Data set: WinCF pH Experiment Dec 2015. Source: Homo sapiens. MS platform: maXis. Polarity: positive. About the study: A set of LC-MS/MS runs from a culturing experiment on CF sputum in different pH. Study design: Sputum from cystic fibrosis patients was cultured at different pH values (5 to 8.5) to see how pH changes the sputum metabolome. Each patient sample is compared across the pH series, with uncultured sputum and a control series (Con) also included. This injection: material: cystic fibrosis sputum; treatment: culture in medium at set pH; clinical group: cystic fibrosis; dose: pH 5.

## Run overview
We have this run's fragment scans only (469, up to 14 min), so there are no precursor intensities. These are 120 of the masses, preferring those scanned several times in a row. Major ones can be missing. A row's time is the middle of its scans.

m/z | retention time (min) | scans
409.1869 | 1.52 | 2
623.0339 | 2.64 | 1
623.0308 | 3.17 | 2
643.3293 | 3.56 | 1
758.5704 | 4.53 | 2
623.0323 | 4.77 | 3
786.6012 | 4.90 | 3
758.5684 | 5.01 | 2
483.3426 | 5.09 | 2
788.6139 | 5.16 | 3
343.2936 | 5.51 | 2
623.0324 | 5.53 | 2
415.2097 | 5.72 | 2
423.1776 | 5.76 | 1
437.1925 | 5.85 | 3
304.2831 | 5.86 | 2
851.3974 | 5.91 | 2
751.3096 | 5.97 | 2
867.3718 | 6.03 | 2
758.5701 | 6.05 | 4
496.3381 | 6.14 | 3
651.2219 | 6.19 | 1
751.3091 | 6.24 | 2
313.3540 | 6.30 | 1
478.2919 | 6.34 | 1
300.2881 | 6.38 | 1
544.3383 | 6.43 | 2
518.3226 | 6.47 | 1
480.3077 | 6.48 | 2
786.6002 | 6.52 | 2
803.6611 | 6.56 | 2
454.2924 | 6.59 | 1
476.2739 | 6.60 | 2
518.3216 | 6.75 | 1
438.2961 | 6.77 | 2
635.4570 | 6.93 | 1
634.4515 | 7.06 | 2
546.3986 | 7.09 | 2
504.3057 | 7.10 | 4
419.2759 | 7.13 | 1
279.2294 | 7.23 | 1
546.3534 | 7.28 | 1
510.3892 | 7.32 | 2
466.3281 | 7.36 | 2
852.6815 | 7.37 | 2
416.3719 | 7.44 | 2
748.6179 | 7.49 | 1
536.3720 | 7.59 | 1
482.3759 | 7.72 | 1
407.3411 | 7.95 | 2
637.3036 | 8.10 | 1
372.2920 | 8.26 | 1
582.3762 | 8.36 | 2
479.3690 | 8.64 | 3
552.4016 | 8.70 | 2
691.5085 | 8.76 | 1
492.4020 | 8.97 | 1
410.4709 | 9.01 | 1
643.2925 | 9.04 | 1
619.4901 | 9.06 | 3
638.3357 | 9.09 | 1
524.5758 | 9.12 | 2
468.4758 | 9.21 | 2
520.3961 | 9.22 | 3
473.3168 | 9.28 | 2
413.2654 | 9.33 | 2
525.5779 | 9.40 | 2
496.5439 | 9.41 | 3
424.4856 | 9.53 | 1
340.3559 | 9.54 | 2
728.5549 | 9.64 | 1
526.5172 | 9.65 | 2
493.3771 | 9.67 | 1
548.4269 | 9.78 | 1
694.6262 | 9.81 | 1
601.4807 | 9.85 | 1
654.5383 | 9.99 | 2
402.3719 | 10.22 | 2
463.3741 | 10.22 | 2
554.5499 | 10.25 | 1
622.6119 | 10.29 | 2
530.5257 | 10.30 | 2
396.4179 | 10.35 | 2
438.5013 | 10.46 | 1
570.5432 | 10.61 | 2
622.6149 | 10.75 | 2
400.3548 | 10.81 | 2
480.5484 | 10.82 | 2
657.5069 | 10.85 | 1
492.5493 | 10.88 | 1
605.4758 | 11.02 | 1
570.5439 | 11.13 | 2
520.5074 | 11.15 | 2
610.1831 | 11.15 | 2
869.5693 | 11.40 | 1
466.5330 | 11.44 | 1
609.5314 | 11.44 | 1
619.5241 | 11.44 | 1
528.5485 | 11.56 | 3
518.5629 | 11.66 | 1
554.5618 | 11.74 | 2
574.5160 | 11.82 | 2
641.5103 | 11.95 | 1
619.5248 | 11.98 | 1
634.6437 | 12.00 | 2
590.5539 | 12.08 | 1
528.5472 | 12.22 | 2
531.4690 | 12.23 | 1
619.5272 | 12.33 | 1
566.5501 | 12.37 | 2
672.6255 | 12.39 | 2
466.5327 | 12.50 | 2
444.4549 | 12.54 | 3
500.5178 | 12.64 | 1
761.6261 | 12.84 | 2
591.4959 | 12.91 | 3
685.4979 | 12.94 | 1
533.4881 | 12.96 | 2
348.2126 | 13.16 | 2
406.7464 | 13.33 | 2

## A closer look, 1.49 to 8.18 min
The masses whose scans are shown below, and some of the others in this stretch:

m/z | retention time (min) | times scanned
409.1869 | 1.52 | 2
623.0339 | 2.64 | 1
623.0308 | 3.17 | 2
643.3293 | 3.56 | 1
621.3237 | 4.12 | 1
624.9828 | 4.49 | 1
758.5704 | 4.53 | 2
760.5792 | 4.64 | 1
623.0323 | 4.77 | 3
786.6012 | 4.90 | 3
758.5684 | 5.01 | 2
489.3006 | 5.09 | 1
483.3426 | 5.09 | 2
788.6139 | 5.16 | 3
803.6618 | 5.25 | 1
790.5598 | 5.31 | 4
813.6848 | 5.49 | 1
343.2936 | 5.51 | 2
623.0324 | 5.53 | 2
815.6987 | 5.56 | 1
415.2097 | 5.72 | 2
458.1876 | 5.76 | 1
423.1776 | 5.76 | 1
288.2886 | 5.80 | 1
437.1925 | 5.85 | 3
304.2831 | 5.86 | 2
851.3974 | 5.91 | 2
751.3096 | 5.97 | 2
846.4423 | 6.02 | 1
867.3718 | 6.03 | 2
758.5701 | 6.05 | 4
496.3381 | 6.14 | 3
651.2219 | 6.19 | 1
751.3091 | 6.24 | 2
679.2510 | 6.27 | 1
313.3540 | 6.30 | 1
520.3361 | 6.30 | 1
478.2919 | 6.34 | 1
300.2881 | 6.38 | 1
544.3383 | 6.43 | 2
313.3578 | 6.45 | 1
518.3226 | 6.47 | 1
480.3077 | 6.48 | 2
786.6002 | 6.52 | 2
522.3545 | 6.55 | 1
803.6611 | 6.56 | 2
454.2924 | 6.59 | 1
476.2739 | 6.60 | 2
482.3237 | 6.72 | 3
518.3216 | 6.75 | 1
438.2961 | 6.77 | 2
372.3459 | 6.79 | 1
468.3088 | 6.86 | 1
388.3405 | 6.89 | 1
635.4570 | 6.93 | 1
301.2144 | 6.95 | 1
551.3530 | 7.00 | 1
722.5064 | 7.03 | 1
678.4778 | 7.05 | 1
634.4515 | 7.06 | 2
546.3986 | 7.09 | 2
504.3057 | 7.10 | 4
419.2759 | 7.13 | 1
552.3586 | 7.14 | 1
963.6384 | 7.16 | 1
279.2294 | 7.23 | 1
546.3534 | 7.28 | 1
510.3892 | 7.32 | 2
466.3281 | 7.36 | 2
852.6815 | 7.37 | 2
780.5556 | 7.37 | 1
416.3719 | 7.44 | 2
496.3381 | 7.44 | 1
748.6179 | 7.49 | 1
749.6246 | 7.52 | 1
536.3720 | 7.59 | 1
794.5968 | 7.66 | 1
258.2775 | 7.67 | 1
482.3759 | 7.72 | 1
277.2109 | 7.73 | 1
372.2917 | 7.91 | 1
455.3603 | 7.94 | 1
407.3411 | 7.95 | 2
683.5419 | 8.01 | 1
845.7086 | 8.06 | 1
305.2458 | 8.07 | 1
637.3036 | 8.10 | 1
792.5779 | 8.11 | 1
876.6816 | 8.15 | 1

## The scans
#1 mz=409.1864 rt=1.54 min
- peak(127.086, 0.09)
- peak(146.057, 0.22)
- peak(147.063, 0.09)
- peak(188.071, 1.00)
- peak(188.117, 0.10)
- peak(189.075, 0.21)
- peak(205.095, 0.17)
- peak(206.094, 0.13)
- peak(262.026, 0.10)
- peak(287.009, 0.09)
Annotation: Tentative composition C22H25N4O4+.
Peaks:
  127.086 C6H11N2O+
  188.071 C11H10NO2+
  188.117 C11H14N3+
  206.094 C12H14O3+•

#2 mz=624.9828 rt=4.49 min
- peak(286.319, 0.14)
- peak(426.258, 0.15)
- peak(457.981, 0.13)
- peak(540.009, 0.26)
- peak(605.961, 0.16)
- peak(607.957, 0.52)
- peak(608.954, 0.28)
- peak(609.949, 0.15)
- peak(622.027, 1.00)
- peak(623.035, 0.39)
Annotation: Precursor loses NH3 to 607.957. Formula: undetermined. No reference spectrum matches.

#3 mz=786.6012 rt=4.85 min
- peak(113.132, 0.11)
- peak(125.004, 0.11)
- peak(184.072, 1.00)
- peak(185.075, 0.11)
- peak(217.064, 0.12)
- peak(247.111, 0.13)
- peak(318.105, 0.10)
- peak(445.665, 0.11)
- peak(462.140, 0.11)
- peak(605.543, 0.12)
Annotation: Tentative composition C44H85NO8P+. Class: Glycerophospholipids. This scan alone may not settle the call.
Peaks:
  113.132 C8H17+
  217.064 C16H9O+
  247.111 C18H15O+

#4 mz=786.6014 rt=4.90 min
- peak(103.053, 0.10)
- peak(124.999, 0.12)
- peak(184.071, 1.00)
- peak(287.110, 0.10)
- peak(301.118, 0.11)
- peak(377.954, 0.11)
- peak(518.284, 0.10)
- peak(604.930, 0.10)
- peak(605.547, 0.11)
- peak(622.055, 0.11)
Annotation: Tentative composition C44H85NO8P+. This scan alone may not settle the call.

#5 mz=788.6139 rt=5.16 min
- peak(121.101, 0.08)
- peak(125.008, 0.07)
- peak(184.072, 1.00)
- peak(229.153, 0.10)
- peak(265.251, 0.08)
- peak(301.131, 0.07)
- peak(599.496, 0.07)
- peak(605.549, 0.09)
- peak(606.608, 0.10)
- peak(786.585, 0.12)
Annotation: Probably PC 36:1, C44H86NO8P, as [M+H]+.
Peaks:
  121.101 C9H13+
  265.251 C18H33O+
  605.549 C39H73O4+

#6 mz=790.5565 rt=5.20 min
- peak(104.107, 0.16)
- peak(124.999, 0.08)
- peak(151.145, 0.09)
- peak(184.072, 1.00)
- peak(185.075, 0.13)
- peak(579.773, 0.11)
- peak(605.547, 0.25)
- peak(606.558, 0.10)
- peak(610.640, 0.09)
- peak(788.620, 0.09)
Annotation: Ion C42H81NO10P+, likely [M+H]+ of C42H80NO10P; structure open.
Peaks:
  104.107 C5H14NO+
  124.999 C2H6O4P+
  605.547 C39H73O4+
  606.558 C35H77NO4P+

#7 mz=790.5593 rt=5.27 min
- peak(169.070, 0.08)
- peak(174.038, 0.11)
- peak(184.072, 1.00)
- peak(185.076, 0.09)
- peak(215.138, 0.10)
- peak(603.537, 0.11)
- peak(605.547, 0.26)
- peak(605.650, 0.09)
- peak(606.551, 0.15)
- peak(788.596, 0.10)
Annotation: Tentative composition C42H81NO10P+. Class: Glycerophospholipids.
Peaks:
  169.070 C5H13O6+
  174.038 C6H8NO5+
  605.547 C39H73O4+

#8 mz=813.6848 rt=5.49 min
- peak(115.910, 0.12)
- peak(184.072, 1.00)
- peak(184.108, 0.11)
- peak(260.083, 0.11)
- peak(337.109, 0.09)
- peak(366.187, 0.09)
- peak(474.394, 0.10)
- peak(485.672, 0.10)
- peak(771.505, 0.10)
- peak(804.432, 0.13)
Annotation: Tentative composition C47H94N2O6P+. This scan alone may not settle the call.
Peaks:
  184.108 C6H19NO3P+

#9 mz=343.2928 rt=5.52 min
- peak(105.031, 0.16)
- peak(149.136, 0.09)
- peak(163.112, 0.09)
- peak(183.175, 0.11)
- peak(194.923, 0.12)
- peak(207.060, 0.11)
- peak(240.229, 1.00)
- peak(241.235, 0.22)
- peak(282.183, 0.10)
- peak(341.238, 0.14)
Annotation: Tentative composition C19H39N2O3+. Some main peaks are unassigned, so the spectrum may be mixed.

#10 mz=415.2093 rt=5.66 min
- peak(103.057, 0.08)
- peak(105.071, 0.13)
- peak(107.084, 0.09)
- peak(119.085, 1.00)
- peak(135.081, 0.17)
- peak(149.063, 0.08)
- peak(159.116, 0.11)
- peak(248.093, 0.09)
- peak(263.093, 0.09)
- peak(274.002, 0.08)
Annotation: The ion is C24H31O6+.
Candidates, with the chance of each:
  14% Dimethyldibenzylidene sorbitol, Cc1ccc(C2OC3COC(c4ccc(C)c(C)c4)OC3C(C(O)CO)O2)cc1C as [M+H]+
  5% COCC(Cc1ccc(OC)c(OC)c1)C(COC)Cc1cc(OC)c2c(c1)OCO2 as [M+H-H2O]+
  81% other
Peaks:
  119.085 C9H11+
  135.081 C9H11O+
  159.116 C12H15+

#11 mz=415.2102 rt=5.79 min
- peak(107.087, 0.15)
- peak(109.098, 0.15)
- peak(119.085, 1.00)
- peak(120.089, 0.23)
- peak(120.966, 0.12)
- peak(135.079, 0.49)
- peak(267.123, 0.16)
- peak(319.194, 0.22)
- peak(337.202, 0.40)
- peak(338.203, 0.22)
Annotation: Ion C24H31O6+, likely [M+H]+ of C24H30O6; structure open.

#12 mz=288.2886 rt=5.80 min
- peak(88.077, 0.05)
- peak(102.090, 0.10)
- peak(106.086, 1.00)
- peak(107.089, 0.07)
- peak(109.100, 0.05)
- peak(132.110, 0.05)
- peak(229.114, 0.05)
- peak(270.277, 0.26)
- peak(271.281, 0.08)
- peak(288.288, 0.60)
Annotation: The ion is C17H38NO2+.
Peaks:
  106.086 C4H12NO2+
  109.100 C8H13+
  270.277 C17H36NO+ (loss of H2O)
  288.288 C17H38NO2+ precursor

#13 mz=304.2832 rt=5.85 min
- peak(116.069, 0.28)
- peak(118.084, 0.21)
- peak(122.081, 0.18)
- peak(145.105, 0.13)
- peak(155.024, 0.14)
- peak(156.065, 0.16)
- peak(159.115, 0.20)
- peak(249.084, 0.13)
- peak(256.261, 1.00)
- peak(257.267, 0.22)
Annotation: Tentative composition C17H38NO3+. Some main peaks are unassigned, so the spectrum may be mixed.

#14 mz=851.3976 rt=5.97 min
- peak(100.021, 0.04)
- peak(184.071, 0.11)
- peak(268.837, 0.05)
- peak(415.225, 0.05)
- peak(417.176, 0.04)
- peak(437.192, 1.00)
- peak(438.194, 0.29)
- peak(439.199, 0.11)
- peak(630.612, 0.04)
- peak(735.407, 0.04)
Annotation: Tentative composition C48H60NaO12+. This scan alone may not settle the call.
Peaks:
  417.176 C19H29O10+

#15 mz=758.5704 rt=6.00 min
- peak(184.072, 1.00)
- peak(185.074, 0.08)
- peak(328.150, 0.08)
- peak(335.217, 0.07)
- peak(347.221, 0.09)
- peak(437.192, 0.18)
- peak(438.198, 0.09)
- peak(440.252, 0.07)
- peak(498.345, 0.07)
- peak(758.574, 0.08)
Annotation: Probably PC 34:2, C42H80NO8P, as [M+H]+. This scan alone may not settle the call.
Peaks:
  328.150 C12H27NO7P+
  347.221 C21H31O4+
  758.574 C42H81NO8P+ precursor

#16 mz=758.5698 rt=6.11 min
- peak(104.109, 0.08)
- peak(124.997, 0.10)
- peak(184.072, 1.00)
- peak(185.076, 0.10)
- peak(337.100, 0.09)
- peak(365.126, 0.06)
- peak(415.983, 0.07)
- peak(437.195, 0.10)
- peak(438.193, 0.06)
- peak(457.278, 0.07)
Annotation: A weak lead: PC 34:2, C42H80NO8P, [M+H]+.

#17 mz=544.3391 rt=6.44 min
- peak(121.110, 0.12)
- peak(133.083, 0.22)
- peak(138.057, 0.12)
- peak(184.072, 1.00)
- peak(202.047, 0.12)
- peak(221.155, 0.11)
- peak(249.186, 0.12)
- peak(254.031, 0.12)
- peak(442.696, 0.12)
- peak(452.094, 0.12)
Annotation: Tentative composition C28H51NO7P+.

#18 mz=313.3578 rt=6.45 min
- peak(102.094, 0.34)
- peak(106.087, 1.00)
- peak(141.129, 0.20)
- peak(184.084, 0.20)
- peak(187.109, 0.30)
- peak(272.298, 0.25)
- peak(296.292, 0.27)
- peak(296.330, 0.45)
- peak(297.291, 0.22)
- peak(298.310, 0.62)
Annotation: Tentative composition C20H45N2+. This scan alone may not settle the call. Some main peaks are unassigned, so the spectrum may be mixed.

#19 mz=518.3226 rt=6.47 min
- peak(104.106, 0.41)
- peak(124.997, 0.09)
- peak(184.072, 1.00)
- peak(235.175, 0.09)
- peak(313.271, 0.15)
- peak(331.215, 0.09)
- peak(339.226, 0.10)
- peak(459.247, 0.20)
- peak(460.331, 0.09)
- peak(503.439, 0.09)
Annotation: Probably LPC 18:3, C26H48NO7P, as [M+H]+.
Peaks:
  104.106 C5H14NO+
  313.271 C19H37O3+
  459.247 C23H40O7P+ (loss of C3H9N)

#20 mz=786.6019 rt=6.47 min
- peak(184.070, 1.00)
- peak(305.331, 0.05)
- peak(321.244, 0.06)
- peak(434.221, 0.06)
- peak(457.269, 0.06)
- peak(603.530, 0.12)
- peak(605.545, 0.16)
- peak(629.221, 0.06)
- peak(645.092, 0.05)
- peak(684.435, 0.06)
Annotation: Tentative composition C44H85NO8P+. This scan alone may not settle the call.

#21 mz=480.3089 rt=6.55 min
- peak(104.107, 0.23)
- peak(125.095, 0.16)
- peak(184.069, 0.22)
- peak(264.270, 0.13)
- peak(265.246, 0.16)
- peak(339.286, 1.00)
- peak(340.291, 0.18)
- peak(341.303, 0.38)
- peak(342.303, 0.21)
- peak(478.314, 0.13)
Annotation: Tentative composition C23H47NO7P+. This scan alone may not settle the call.
Peaks:
  104.107 C5H14NO+
  125.095 C8H13O+
  339.286 C21H39O3+
  341.303 C21H41O3+

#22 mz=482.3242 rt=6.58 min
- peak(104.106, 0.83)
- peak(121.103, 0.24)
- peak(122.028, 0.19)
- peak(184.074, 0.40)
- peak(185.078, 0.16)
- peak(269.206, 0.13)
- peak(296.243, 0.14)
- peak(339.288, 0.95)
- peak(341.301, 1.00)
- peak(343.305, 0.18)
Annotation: By mass alone: 104.106 C5H14NO+. Commonly read as 104.106 (choline), though other structures fit. Formula: undetermined. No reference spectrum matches.

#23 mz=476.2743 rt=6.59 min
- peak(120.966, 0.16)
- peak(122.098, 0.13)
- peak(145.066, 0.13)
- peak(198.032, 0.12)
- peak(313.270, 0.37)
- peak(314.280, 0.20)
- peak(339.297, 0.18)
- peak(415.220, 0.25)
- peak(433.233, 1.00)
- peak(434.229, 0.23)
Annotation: A weak lead: LPE 16:0, C21H44NO7P, [M+Na]+.
Peaks:
  313.270 C19H37O3+
  415.220 C19H37NaO6P+ (loss of C2H7NO)
  433.233 C19H39NaO7P+ (loss of C2H5N)
  434.229 C18H38NNaO7P+ (loss of C3H6)

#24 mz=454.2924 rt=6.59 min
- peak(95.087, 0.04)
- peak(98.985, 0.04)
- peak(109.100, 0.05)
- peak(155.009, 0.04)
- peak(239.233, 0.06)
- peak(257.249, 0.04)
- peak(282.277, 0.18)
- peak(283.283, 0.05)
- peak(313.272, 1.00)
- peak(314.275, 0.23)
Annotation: Comes out with scan 23, and the two masses fit one molecule, C21H44NO7P, as [M+Na]+ there and [M+H]+ here. Fragments are those of a lysophosphatidylethanolamine. Mass fits LPE 16:0, C21H44NO7P, as [M+H]+.
Peaks:
  98.985 H4O4P+
  109.100 C8H13+
  155.009 C3H8O5P+
  282.277 C18H36NO+
  313.272 C19H37O3+

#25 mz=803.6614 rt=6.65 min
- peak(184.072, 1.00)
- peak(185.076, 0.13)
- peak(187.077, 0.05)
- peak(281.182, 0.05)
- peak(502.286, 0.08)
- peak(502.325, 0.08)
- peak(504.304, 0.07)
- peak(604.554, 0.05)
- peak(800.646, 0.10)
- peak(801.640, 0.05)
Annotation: Tentative composition C45H92N2O7P+.

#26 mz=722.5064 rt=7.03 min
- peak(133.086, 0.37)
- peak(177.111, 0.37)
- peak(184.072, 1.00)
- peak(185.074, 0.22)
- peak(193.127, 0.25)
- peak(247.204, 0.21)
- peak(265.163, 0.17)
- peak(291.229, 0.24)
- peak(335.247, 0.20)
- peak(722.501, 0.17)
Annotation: Tentative composition C41H73NO7P+. Class: Glycerophospholipids.
Peaks:
  247.204 C17H27O+
  291.229 C19H31O2+
  722.501 C41H73NO7P+ precursor

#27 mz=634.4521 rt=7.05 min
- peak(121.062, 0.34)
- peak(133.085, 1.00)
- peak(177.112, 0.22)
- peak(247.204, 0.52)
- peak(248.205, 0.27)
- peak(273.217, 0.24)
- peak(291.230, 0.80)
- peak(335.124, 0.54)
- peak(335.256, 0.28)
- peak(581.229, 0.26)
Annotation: Tentative composition C33H64NO10+.

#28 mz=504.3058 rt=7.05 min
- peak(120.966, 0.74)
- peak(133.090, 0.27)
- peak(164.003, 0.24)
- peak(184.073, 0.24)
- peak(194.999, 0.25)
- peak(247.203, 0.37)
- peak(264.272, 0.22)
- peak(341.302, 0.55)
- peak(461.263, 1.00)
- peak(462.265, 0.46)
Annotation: Tentative composition C23H48NNaO7P+. This scan alone may not settle the call.

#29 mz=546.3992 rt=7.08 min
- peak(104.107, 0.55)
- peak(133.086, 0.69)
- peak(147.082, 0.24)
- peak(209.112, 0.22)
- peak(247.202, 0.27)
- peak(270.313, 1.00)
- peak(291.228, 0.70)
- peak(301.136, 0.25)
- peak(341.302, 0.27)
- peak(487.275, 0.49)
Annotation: Tentative composition C29H56NO8+. Some main peaks are unassigned, so the spectrum may be mixed.

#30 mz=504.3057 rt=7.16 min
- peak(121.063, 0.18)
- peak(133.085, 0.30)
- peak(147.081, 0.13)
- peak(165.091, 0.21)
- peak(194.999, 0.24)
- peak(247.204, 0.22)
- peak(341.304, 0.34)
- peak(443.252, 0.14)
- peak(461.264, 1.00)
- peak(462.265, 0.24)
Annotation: Probably LPE 18:0, C23H48NO7P, as [M+Na]+.
Peaks:
  121.063 C8H9O+
  133.085 C6H13O3+
  165.091 C10H13O2+
  247.204 C17H27O+
  341.304 C21H41O3+
  443.252 C21H41NaO6P+ (loss of C2H7NO)
  461.264 C21H43NaO7P+ (loss of C2H5N)

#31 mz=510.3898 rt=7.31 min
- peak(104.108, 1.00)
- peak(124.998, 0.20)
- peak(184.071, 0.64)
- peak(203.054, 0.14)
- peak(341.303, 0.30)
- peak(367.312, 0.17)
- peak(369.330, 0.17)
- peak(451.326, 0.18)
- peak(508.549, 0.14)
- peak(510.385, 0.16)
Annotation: A weak lead: LPC O-18:0, C26H56NO6P, [M+H]+.

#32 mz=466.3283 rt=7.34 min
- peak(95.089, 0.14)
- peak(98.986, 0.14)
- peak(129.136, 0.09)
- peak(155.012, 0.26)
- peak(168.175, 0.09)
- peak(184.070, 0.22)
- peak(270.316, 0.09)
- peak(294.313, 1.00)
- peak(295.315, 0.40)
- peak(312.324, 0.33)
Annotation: A weak lead: LPE O-18:1, C23H48NO6P, [M+H]+.
Peaks:
  168.175 C11H22N+
  270.316 C18H40N+
  294.313 C20H40N+
  312.324 C20H42NO+

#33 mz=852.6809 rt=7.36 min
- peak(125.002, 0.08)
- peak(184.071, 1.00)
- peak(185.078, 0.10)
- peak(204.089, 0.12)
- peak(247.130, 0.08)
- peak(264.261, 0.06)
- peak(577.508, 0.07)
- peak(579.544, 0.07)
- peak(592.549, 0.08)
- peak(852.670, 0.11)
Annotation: [M+H]+ of PC O-42:4, C50H94NO7P (rule-based lipid annotation). Only the total of carbons and double bonds is known.
Peaks:
  247.130 C15H19O3+
  579.544 C41H71O+

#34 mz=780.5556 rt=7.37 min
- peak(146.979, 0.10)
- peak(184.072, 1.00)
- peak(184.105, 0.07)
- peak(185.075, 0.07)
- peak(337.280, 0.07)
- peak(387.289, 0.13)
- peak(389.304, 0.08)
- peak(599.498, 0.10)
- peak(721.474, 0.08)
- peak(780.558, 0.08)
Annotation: Probably PC 36:5, C44H78NO8P, as [M+H]+. This scan alone may not settle the call.
Peaks:
  387.289 C25H39O3+
  389.304 C25H41O3+
  599.498 C39H67O4+
  721.474 C41H70O8P+ (loss of C3H9N)
  780.558 C44H79NO8P+ precursor

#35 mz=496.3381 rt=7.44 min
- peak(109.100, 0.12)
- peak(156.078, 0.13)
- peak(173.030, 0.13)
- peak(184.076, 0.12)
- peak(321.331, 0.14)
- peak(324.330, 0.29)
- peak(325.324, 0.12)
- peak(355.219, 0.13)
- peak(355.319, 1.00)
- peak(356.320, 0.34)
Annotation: The ion is C24H51NO7P+.
Peaks:
  109.100 C8H13+
  156.078 C4H15NO3P+
  355.319 C22H43O3+

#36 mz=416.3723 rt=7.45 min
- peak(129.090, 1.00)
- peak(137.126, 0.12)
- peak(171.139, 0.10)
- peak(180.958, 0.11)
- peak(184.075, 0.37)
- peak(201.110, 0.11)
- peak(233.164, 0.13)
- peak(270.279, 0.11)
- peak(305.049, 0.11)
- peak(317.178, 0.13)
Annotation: Formula candidates: C24H50NO4+ 0.28. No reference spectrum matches.

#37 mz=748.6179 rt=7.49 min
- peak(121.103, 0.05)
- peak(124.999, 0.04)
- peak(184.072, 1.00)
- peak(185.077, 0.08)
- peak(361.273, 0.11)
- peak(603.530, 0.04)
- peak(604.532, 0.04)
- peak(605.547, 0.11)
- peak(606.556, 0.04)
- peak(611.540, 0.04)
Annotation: ether phosphatidylcholine; PC O-34:0; C42H86NO7P; [M+H]+.
Peaks:
  361.273 C23H37O3+
  605.547 C39H73O4+
  611.540 C41H71O3+

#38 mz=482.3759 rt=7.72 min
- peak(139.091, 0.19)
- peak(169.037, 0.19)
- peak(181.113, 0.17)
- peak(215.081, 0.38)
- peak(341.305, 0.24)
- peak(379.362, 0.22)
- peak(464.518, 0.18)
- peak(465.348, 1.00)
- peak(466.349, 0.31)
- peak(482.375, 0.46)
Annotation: Formula: undetermined. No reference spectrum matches.

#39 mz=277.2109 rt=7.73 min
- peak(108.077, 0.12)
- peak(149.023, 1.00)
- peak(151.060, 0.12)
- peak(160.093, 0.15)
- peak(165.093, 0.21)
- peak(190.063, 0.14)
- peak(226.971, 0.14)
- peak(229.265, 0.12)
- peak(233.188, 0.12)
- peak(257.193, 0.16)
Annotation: Formula: undetermined. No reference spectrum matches.

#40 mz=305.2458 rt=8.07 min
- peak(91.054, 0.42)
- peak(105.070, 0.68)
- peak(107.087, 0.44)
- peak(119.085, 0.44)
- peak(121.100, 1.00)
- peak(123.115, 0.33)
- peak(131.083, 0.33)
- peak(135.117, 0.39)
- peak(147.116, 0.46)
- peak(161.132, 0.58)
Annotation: The ion is C20H33O2+.
Peaks:
  91.054 C7H7+
  105.070 C8H9+
  119.085 C9H11+
  121.100 C9H13+
  123.115 C9H15+
  135.117 C10H15+
  147.116 C11H15+
  161.132 C12H17+

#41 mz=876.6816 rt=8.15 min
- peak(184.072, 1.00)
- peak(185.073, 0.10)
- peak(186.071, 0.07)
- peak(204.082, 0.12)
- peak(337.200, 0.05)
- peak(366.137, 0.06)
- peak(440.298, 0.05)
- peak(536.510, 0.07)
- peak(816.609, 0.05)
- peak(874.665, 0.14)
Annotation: Lipid: PC O-44:6 (C52H94NO7P, [M+H]+).

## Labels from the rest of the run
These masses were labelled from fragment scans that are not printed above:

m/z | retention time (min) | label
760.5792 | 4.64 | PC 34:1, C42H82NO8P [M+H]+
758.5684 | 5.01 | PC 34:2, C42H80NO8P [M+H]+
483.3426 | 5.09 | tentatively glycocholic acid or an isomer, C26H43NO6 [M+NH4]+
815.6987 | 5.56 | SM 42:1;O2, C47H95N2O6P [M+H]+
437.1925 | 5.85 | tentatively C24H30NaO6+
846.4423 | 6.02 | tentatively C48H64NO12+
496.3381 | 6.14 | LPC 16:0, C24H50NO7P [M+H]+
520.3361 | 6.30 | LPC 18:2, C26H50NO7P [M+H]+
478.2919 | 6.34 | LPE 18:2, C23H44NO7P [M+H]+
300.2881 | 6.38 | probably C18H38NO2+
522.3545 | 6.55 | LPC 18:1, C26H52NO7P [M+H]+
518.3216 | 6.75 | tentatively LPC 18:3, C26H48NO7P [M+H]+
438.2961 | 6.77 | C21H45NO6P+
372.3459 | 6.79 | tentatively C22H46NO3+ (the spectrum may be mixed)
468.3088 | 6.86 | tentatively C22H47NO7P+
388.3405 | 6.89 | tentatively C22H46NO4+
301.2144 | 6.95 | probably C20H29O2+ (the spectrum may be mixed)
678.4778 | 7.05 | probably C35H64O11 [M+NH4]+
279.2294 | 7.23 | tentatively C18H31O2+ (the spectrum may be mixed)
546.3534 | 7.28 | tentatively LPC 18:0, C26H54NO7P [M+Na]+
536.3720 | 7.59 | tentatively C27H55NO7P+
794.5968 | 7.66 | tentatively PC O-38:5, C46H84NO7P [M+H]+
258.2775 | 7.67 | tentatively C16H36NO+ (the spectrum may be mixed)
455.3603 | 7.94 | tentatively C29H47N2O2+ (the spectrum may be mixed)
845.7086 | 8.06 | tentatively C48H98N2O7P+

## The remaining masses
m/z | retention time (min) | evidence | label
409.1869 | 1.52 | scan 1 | tentatively C22H25N4O4+
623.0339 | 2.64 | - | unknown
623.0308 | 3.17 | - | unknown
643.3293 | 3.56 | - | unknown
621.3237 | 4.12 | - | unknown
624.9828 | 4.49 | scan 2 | unknown
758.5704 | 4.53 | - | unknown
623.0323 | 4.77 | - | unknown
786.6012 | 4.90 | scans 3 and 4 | tentatively C44H85NO8P+
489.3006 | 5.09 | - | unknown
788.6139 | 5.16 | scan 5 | likely PC 36:1, C44H86NO8P [M+H]+
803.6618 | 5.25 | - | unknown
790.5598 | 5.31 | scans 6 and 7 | probably C42H80NO10P [M+H]+
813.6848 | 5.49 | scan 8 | tentatively C47H94N2O6P+
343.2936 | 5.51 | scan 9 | tentatively C19H39N2O3+ (the spectrum may be mixed)
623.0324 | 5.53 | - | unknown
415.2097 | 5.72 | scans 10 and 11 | probably C24H30O6 [M+H]+
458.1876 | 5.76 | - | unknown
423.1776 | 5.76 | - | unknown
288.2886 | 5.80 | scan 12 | C17H38NO2+
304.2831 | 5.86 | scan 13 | tentatively C17H38NO3+ (the spectrum may be mixed)
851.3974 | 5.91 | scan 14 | tentatively C48H60NaO12+
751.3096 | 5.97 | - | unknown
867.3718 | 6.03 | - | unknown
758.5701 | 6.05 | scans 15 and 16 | likely PC 34:2, C42H80NO8P [M+H]+
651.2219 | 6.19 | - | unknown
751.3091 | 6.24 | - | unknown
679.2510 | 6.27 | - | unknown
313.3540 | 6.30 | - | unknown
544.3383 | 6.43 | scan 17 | tentatively C28H51NO7P+
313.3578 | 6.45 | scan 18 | tentatively C20H45N2+ (the spectrum may be mixed)
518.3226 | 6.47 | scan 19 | likely LPC 18:3, C26H48NO7P [M+H]+
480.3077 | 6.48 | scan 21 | tentatively C23H47NO7P+
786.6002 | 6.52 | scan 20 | tentatively C44H85NO8P+
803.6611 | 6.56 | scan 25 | tentatively C45H92N2O7P+
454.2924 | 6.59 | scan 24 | LPE 16:0, C21H44NO7P [M+H]+
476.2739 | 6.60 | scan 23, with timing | probably [M+Na]+ of the molecule that gives 454.2924 (LPE 16:0)
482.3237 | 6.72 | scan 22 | unknown
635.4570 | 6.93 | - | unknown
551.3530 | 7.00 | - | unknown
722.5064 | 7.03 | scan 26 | tentatively C41H73NO7P+
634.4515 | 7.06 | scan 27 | tentatively C33H64NO10+
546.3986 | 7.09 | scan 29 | tentatively C29H56NO8+ (the spectrum may be mixed)
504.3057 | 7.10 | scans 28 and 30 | likely LPE 18:0, C23H48NO7P [M+Na]+
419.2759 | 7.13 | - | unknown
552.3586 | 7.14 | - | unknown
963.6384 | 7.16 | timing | probably [2M+H]+ of the molecule that gives 504.3057 (likely LPE 18:0)
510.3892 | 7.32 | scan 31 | tentatively LPC O-18:0, C26H56NO6P [M+H]+
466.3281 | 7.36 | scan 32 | tentatively LPE O-18:1, C23H48NO6P [M+H]+
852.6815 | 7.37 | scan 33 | PC O-42:4, C50H94NO7P [M+H]+
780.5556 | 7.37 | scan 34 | likely PC 36:5, C44H78NO8P [M+H]+
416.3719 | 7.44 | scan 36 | unknown
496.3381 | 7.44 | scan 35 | C24H51NO7P+
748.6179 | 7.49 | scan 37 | PC O-34:0, C42H86NO7P [M+H]+
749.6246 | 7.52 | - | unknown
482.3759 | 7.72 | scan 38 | unknown
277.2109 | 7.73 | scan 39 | unknown
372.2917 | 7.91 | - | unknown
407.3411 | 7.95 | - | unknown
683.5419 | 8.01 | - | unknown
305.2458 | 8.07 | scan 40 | C20H33O2+
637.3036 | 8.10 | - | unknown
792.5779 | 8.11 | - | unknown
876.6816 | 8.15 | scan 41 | PC O-44:6, C52H94NO7P [M+H]+

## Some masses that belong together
- At 6.59 min, 2 masses probably come from one molecule, LPE 16:0 (C21H44NO7P): 454.2924 [M+H]+ and 476.2739 [M+Na]+.
- At 7.10 min, 2 masses probably come from one molecule, likely LPE 18:0 (C23H48NO7P): 504.3057 [M+Na]+ and 963.6384 [2M+H]+.